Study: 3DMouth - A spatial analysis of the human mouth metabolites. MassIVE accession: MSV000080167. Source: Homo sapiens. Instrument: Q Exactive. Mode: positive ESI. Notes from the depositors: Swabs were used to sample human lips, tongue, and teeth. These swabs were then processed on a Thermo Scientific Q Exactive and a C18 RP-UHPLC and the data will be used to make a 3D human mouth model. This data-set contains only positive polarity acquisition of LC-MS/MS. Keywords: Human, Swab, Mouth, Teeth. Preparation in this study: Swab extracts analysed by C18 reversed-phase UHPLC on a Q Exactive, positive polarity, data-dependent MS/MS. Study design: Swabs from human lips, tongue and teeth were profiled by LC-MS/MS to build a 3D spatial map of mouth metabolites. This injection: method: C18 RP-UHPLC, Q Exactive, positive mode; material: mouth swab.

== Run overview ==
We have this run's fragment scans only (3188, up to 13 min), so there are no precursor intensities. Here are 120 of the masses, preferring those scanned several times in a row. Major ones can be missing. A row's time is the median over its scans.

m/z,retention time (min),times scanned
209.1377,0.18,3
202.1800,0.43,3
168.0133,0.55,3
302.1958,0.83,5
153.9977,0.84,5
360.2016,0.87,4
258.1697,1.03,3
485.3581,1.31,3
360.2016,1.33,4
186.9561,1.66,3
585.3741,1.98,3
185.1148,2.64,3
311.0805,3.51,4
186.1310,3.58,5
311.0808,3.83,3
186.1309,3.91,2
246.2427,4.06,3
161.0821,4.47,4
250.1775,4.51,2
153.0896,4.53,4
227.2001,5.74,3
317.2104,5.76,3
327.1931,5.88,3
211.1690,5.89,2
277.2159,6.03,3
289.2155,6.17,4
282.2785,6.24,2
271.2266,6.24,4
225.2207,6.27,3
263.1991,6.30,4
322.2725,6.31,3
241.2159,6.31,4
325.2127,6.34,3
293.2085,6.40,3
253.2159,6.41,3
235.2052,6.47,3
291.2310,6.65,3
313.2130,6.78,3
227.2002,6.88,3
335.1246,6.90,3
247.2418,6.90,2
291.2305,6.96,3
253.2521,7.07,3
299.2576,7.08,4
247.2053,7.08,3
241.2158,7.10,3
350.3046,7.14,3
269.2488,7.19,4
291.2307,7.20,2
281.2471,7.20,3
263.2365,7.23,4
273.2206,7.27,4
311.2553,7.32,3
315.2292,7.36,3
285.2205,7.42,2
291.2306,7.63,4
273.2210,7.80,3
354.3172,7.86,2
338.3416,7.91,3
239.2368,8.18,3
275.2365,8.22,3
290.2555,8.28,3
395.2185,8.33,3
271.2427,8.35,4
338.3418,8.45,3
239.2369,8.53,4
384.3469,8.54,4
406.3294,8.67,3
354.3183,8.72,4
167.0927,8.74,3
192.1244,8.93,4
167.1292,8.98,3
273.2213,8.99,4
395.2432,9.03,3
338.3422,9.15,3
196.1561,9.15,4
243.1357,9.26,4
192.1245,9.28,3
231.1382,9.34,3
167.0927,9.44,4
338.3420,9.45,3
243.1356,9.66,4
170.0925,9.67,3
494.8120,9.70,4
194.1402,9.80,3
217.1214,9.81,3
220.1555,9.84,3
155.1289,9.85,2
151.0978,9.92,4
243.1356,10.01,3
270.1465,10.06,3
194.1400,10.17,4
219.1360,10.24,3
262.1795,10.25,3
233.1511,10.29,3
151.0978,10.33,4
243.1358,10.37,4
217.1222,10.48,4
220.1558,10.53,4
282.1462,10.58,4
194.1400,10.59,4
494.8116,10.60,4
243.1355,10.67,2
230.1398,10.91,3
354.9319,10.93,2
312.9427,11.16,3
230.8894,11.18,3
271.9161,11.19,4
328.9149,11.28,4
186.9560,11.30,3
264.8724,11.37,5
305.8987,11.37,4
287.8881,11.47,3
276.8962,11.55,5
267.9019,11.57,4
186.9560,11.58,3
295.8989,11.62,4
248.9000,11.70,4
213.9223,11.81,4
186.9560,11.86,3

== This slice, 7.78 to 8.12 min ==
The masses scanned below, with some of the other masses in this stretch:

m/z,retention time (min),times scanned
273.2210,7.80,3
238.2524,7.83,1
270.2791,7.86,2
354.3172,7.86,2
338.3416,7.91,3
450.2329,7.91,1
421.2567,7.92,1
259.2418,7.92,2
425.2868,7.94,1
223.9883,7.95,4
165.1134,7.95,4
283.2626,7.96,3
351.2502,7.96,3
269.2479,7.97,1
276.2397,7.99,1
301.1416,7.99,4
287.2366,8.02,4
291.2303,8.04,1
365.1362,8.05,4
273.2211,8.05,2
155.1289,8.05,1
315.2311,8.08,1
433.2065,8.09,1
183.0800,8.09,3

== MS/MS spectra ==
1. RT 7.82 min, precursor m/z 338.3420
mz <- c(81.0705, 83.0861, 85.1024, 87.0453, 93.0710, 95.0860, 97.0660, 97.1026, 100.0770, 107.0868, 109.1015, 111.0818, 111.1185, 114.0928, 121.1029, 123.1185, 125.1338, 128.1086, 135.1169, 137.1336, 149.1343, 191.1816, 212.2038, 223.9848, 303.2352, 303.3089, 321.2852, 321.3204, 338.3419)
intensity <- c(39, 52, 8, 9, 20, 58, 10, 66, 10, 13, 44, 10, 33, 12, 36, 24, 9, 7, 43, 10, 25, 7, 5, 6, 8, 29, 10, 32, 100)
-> Likely formula C22H43NO ([M+H]+, ion C22H44NO+). Estimated probability 0.95. Class: Fatty Acyls.
Fragment ions:
  338.3419 C22H44NO+ (precursor)
  137.1336 C10H17+
  135.1169 C10H15+
  128.1086 C7H14NO+
  125.1338 C9H17+
  114.0928 C6H12NO+
  111.0818 C7H11O+
  109.1015 C8H13+
  107.0868 C8H11+
  100.0770 C5H10NO+
  97.1026 C7H13+
  97.0660 C6H9O+
  95.0860 C7H11+
  93.0710 C7H9+
  85.1024 C6H13+
  83.0861 C6H11+
  81.0705 C6H9+

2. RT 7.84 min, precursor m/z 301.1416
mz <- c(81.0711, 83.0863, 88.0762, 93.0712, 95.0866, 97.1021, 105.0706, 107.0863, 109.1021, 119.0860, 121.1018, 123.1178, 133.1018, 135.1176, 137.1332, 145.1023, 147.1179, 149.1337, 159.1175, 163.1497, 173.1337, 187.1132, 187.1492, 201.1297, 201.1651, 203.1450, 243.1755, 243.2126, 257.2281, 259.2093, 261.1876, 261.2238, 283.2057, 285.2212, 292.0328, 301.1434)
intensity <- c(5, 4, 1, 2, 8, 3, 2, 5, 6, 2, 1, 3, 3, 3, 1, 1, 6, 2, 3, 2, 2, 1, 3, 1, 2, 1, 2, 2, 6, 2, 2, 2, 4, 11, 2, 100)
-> Likely formula C16H22O4 ([M+Na]+, ion C16H22NaO4+). Estimated probability 0.75.
Fragment ions:
  301.1434 C16H22NaO4+ (precursor)
  203.1450 C14H19O+ (C2H3NaO3 lost)
  187.1492 C14H19+
  187.1132 C13H15O+
  173.1337 C13H17+
  163.1497 C12H19+
  159.1175 C12H15+
  149.1337 C11H17+
  147.1179 C11H15+
  145.1023 C11H13+
  137.1332 C10H17+
  135.1176 C10H15+
  133.1018 C10H13+
  123.1178 C9H15+
  121.1018 C9H13+
  119.0860 C9H11+
  109.1021 C8H13+
  107.0863 C8H11+
  105.0706 C8H9+
  97.1021 C7H13+
  95.0866 C7H11+
  93.0712 C7H9+
  83.0863 C6H11+
  81.0711 C6H9+

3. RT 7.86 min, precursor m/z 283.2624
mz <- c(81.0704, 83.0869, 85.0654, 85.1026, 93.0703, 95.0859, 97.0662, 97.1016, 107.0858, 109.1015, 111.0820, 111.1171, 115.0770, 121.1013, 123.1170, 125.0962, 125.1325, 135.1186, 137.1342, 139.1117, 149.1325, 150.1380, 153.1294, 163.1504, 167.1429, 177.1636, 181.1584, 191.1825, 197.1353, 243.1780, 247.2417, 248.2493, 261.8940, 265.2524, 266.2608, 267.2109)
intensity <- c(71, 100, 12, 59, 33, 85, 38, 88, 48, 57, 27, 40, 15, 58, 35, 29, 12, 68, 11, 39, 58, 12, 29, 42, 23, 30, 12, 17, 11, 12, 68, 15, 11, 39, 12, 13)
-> The ion is C18H35O2+. Estimated probability 1.00.
Fragment ions:
  265.2524 C18H33O+ (H2O lost)
  247.2417 C18H31+ (2 H2O lost)
  181.1584 C12H21O+
  167.1429 C11H19O+
  149.1325 C11H17+
  139.1117 C9H15O+
  125.1325 C9H17+
  125.0962 C8H13O+
  123.1170 C9H15+
  121.1013 C9H13+
  111.1171 C8H15+
  111.0820 C7H11O+
  109.1015 C8H13+
  107.0858 C8H11+
  97.1016 C7H13+
  97.0662 C6H9O+
  95.0859 C7H11+
  93.0703 C7H9+
  85.1026 C6H13+
  85.0654 C5H9O+
  83.0869 C6H11+
  81.0704 C6H9+

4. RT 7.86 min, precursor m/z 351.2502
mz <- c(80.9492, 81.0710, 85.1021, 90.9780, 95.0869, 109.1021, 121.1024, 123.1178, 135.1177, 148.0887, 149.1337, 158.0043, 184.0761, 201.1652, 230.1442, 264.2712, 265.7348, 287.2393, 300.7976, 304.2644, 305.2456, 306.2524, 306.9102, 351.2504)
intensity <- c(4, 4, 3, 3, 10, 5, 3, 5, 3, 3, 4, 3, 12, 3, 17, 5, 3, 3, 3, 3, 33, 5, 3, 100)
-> Mass differences fit CH2O2 to 305.2456. Small ions: 149.1337 C11H17+, 135.1177 C10H15+, 123.1178 C9H15+, 121.1024 C9H13+, 109.1021 C8H13+, 95.0869 C7H11+, 85.1021 C6H13+, 81.0710 C6H9+.

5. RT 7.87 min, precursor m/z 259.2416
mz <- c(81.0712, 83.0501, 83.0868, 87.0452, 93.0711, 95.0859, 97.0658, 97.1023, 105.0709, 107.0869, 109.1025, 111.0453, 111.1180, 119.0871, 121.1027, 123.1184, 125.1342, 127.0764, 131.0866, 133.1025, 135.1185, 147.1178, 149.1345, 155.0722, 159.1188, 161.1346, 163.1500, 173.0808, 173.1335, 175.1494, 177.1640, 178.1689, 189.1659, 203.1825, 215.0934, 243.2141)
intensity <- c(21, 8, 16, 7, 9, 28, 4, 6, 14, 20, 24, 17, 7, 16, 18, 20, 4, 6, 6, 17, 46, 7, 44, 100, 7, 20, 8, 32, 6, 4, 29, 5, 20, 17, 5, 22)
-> Small ions: 173.1335 C13H17+, 147.1178 C11H15+, 133.1025 C10H13+, 131.0866 C10H11+, 123.1184 C9H15+, 111.1180 C8H15+, 109.1025 C8H13+, 107.0869 C8H11+, 105.0709 C8H9+, 97.1023 C7H13+, 95.0859 C7H11+, 93.0711 C7H9+, 83.0868 C6H11+, 81.0712 C6H9+.

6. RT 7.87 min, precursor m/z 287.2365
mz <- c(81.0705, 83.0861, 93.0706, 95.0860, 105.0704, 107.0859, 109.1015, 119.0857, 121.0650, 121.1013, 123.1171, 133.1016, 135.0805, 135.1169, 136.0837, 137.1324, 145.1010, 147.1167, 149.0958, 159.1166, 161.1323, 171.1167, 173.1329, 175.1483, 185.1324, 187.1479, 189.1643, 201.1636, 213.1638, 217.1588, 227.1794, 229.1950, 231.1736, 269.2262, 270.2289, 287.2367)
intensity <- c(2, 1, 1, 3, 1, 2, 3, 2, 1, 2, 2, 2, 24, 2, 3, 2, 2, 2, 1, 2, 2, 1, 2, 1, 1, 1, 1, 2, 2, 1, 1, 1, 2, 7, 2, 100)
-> The ion is C20H31O+. Estimated probability 1.00.
Fragment ions:
  287.2367 C20H31O+ (precursor)
  269.2262 C20H29+ (H2O lost)
  229.1950 C17H25+ (C3H6O lost)
  227.1794 C17H23+ (C3H8O lost)
  217.1588 C15H21O+ (C5H10 lost)
  213.1638 C16H21+ (C4H10O lost)
  201.1636 C15H21+ (C5H10O lost)
  189.1643 C14H21+ (C6H10O lost)
  187.1479 C14H19+
  185.1324 C14H17+
  175.1483 C13H19+
  173.1329 C13H17+
  171.1167 C13H15+
  161.1323 C12H17+
  159.1166 C12H15+
  149.0958 C10H13O+
  147.1167 C11H15+
  145.1010 C11H13+
  137.1324 C10H17+
  135.1169 C10H15+
  135.0805 C9H11O+
  133.1016 C10H13+
  123.1171 C9H15+
  121.1013 C9H13+
  121.0650 C8H9O+
  119.0857 C9H11+
  109.1015 C8H13+
  107.0859 C8H11+
  105.0704 C8H9+
  95.0860 C7H11+
  93.0706 C7H9+
  83.0861 C6H11+
  81.0705 C6H9+

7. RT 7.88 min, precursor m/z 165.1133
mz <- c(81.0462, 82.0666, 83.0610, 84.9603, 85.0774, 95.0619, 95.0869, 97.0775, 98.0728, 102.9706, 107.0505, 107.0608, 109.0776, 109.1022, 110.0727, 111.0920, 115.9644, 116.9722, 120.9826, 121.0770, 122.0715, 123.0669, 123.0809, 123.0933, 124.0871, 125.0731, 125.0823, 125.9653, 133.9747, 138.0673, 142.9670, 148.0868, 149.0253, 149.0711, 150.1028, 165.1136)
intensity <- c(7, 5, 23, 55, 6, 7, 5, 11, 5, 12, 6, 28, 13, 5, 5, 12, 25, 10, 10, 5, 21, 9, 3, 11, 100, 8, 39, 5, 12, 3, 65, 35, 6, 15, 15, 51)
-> The ion is C8H13N4+. Estimated probability 0.94.
Fragment ions:
  165.1136 C8H13N4+ (precursor)
  148.0868 C8H10N3+ (NH3 lost)
  125.0823 C5H9N4+ (C3H4 lost)
  124.0871 C6H10N3+ (C2H3N lost)
  123.0669 C5H7N4+ (C3H6 lost)
  122.0715 C6H8N3+ (C2H5N lost)
  121.0770 C7H9N2+ (CH4N2 lost)
  111.0920 C6H11N2+ (C2H2N2 lost)
  110.0727 C5H8N3+ (C3H5N lost)
  107.0608 C6H7N2+ (C2H6N2 lost)
  85.0774 C4H9N2+ (C4H4N2 lost)
  83.0610 C4H7N2+ (C4H6N2 lost)

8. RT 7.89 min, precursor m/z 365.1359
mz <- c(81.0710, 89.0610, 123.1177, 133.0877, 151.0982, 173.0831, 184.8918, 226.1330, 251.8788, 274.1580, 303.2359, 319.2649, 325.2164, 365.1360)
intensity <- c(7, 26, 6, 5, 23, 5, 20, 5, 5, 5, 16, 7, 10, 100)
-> Small ions: 123.1177 C9H15+, 89.0610 C4H9O2+, 81.0710 C6H9+. Possible markers: 89.0610 (polyethylene glycol unit).

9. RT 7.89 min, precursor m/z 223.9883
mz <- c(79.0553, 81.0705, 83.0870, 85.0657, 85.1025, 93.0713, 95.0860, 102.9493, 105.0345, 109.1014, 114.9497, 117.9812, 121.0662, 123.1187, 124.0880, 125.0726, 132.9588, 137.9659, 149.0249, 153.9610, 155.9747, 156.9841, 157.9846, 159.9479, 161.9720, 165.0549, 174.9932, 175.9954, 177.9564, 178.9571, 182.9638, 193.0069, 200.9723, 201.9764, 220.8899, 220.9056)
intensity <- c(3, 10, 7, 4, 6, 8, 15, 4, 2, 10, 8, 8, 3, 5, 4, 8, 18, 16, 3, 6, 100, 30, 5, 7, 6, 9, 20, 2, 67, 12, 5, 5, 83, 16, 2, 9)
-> Reads as inorganic or metal-containing ion. Estimated probability 0.80.

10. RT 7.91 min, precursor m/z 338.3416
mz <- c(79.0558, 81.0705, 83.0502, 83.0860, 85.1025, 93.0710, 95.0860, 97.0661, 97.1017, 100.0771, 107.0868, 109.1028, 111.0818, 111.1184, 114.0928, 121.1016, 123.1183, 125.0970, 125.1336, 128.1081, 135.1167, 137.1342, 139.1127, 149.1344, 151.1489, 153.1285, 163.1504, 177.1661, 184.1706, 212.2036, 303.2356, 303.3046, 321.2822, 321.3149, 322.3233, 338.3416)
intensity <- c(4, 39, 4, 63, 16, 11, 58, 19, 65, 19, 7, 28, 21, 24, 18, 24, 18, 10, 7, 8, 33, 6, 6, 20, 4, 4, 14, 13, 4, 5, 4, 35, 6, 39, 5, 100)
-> Likely formula C22H43NO ([M+H]+, ion C22H44NO+). Estimated probability 0.97. Class: Fatty Acyls.
Fragment ions:
  338.3416 C22H44NO+ (precursor)
  321.3149 C22H41O+ (NH3 lost)
  303.3046 C22H39+ (H2O + NH3 lost)
  184.1706 C11H22NO+
  153.1285 C10H17O+
  151.1489 C11H19+
  139.1127 C9H15O+
  135.1167 C10H15+
  128.1081 C7H14NO+
  125.1336 C9H17+
  125.0970 C8H13O+
  123.1183 C9H15+
  121.1016 C9H13+
  114.0928 C6H12NO+
  111.0818 C7H11O+
  107.0868 C8H11+
  100.0771 C5H10NO+
  97.1017 C7H13+
  97.0661 C6H9O+
  95.0860 C7H11+
  93.0710 C7H9+
  85.1025 C6H13+
  83.0860 C6H11+
  83.0502 C5H7O+
  81.0705 C6H9+

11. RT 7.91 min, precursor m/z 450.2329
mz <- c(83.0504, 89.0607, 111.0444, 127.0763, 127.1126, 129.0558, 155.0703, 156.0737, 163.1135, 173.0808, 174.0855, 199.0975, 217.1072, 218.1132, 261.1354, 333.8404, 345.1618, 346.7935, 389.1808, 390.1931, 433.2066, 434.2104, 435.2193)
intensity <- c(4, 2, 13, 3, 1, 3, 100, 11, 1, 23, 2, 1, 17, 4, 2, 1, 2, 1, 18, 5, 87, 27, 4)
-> Likely 1,4,7,14,17,20-hexaoxacyclohexacosane-8,13,21,26-tetrone, O=C1CCCCC(=O)OCCOCCOC(=O)CCCCC(=O)OCCOCCO1 (C20H32O10, [M+NH4]+). Estimated probability 0.74. Class: Carboxylic acids and derivatives.
Fragment ions:
  433.2066 C20H33O10+ (NH3 lost)
  389.1808 C18H29O9+ (C2H7NO lost)
  217.1072 C10H17O5+
  173.0808 C8H13O4+
  155.0703 C8H11O3+
  111.0444 C6H7O2+
  83.0504 C5H7O+
Ranked candidates for C20H32O10 [M+NH4]+:
  1,4,7,14,17,20-hexaoxacyclohexacosane-8,13,21,26-tetrone, O=C1CCCCC(=O)OCCOCCOC(=O)CCCCC(=O)OCCOCCO1 0.74
  something else 0.26

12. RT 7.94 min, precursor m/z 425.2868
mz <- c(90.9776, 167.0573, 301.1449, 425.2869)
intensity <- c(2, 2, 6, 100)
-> Ion formula probably C22H42NaO6+. This ion alone may not settle the call.

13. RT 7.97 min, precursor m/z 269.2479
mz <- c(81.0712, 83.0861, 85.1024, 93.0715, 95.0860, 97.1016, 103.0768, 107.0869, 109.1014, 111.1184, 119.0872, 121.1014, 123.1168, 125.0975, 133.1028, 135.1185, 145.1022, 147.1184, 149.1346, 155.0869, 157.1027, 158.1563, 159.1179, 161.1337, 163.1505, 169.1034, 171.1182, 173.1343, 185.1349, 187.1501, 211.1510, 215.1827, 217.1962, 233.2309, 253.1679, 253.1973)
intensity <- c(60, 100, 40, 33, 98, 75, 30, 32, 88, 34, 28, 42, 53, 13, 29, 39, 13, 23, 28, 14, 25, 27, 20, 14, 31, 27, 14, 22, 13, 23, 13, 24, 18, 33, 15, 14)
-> The ion is C17H33O2+. This scan alone may not settle the call. Estimated probability 0.96.
Fragment ions:
  217.1962 C16H25+
  147.1184 C11H15+
  125.0975 C8H13O+
  123.1168 C9H15+
  121.1014 C9H13+
  109.1014 C8H13+
  107.0869 C8H11+
  103.0768 C5H11O2+
  97.1016 C7H13+
  95.0860 C7H11+
  85.1024 C6H13+
  83.0861 C6H11+
  81.0712 C6H9+

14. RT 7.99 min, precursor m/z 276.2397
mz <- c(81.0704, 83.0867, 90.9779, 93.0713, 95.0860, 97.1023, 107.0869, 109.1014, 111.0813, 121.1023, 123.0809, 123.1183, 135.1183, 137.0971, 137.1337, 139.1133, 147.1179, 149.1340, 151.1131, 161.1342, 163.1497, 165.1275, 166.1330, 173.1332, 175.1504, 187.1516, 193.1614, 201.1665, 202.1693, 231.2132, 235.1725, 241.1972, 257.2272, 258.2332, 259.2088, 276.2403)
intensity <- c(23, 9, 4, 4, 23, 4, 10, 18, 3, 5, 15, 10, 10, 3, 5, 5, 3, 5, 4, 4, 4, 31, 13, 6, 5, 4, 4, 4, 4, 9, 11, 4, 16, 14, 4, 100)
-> Small ions: 109.1014 C8H13+, 95.0860 C7H11+, 81.0704 C6H9+.

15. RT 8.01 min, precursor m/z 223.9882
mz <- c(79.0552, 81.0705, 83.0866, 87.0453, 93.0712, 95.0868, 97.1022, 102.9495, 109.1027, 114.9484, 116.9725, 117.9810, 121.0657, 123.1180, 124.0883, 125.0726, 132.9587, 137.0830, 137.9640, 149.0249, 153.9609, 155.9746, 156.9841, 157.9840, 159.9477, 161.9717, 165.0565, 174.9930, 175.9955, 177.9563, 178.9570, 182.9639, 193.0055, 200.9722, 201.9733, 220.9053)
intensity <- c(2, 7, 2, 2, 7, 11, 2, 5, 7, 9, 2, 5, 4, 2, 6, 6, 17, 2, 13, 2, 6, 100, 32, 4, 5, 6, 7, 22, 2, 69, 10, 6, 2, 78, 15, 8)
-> Reads as inorganic or metal-containing ion. Estimated probability 0.80.

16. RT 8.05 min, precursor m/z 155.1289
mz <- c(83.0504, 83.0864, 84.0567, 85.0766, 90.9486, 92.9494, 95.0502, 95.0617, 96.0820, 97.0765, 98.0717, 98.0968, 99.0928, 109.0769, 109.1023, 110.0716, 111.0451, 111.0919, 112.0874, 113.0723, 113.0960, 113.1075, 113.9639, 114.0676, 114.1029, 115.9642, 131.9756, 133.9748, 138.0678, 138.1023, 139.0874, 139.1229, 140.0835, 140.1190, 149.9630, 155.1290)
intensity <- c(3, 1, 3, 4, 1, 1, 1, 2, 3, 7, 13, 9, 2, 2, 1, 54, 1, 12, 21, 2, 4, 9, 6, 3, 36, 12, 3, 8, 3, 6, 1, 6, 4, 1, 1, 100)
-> The ion is C7H15N4+. Estimated probability 0.99.
Fragment ions:
  155.1290 C7H15N4+ (precursor)
  138.1023 C7H12N3+ (NH3 lost)
  114.1029 C5H12N3+ (C2H3N lost)
  113.1075 C6H13N2+ (CH2N2 lost)
  112.0874 C5H10N3+ (C2H5N lost)
  111.0919 C6H11N2+ (CH4N2 lost)
  110.0716 C5H8N3+ (C2H7N lost)
  98.0968 C6H12N+ (CH3N3 lost)
  98.0717 C4H8N3+ (C3H7N lost)
  97.0765 C5H9N2+ (C2H6N2 lost)
  96.0820 C6H10N+ (CH5N3 lost)
  95.0617 C5H7N2+ (C2H8N2 lost)
  85.0766 C4H9N2+ (C3H6N2 lost)
  84.0567 C3H6N3+ (C4H9N lost)

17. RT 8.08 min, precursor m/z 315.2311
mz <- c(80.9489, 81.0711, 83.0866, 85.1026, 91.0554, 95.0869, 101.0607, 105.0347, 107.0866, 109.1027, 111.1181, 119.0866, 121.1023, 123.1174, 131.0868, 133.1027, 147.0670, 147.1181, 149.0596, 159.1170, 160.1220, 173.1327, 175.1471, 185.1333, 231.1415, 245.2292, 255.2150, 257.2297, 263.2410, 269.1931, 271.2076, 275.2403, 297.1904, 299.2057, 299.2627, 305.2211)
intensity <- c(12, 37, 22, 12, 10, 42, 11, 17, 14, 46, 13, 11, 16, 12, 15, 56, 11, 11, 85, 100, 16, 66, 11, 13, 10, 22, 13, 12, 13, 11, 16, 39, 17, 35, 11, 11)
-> Ranked ion formulas (unconfirmed): C21H31O2+ 0.66. Assuming C21H31O2+: assigned product ions: 271.2076 C19H27O+, 185.1333 C14H17+, 173.1327 C13H17+, 159.1170 C12H15+, 149.0596 C9H9O2+, 147.1181 C11H15+, 133.1027 C10H13+, 131.0868 C10H11+, 123.1174 C9H15+, 121.1023 C9H13+, 119.0866 C9H11+, 111.1181 C8H15+, 109.1027 C8H13+, 107.0866 C8H11+, 105.0347 C7H5O+, 101.0607 C5H9O2+, 95.0869 C7H11+, 91.0554 C7H7+, 85.1026 C6H13+, 83.0866 C6H11+, 81.0711 C6H9+.

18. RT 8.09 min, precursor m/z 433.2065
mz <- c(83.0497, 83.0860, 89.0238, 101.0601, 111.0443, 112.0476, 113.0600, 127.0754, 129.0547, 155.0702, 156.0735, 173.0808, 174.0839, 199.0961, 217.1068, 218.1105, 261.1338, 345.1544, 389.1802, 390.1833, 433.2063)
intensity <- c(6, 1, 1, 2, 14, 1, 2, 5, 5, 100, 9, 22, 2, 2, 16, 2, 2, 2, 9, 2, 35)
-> [M+H]+ of C20H32O10; best candidate, uncertain: 1,4,7,14,17,20-hexaoxacyclohexacosane-8,13,21,26-tetrone, O=C1CCCCC(=O)OCCOCCOC(=O)CCCCC(=O)OCCOCCO1. Estimated probability 0.67.
Fragment ions:
  433.2063 C20H33O10+ (precursor)
  389.1802 C18H29O9+ (C2H4O lost)
  217.1068 C10H17O5+
  173.0808 C8H13O4+
  155.0702 C8H11O3+
  129.0547 C6H9O3+
  127.0754 C7H11O2+
  111.0443 C6H7O2+
  83.0497 C5H7O+
Ranked candidates for C20H32O10 [M+H]+:
  1,4,7,14,17,20-hexaoxacyclohexacosane-8,13,21,26-tetrone, O=C1CCCCC(=O)OCCOCCOC(=O)CCCCC(=O)OCCOCCO1 0.67
  something else 0.33

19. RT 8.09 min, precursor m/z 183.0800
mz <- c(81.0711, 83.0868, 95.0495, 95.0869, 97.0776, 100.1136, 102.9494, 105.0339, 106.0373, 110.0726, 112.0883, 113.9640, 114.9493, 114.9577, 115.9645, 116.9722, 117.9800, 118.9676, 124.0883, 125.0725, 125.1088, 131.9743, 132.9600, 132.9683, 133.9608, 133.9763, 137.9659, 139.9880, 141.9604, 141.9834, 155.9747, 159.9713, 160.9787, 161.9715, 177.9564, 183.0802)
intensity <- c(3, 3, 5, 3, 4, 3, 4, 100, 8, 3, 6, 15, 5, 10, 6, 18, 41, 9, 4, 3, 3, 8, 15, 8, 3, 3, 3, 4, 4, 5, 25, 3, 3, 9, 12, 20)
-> Likely Benzophenone, O=C(c1ccccc1)c1ccccc1 (C13H10O, [M+H]+).

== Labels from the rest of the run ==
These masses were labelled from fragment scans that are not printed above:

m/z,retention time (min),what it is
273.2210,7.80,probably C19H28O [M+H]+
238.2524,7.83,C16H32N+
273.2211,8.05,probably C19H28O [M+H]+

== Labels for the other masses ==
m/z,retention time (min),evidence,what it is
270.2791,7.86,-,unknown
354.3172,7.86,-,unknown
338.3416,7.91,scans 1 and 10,probably C22H43NO [M+H]+
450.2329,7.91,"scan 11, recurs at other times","likely 1,4,7,14,17,20-hexaoxacyclohexacosane-8,13,21,26-tetrone, C20H32O10 [M+NH4]+, usually a lab contaminant (perhaps background, or a peak's tail)"
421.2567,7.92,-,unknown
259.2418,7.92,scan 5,unknown
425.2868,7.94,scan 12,tentatively C22H42NaO6+
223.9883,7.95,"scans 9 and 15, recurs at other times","probably an inorganic or metal-containing ion (perhaps background, or a peak's tail)"
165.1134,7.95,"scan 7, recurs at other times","C8H13N4+ (perhaps background, or a peak's tail)"
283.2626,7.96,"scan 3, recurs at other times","C18H35O2+ (perhaps background, or a peak's tail)"
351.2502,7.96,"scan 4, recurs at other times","unknown (perhaps background, or a peak's tail)"
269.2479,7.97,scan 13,probably C17H33O2+
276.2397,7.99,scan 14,unknown
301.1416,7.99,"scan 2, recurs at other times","probably C16H22O4 [M+Na]+ (perhaps background, or a peak's tail)"
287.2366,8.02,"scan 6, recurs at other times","C20H31O+ (perhaps background, or a peak's tail)"
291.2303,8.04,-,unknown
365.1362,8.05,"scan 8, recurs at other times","unknown (perhaps background, or a peak's tail)"
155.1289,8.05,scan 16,C7H15N4+
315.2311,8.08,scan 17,unknown
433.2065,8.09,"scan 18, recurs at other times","tentatively 1,4,7,14,17,20-hexaoxacyclohexacosane-8,13,21,26-tetrone, C20H32O10 [M+H]+, usually a lab contaminant (perhaps background, or a peak's tail)"
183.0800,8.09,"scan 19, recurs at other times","likely Benzophenone, C13H10O [M+H]+, usually a lab contaminant (perhaps background, or a peak's tail)"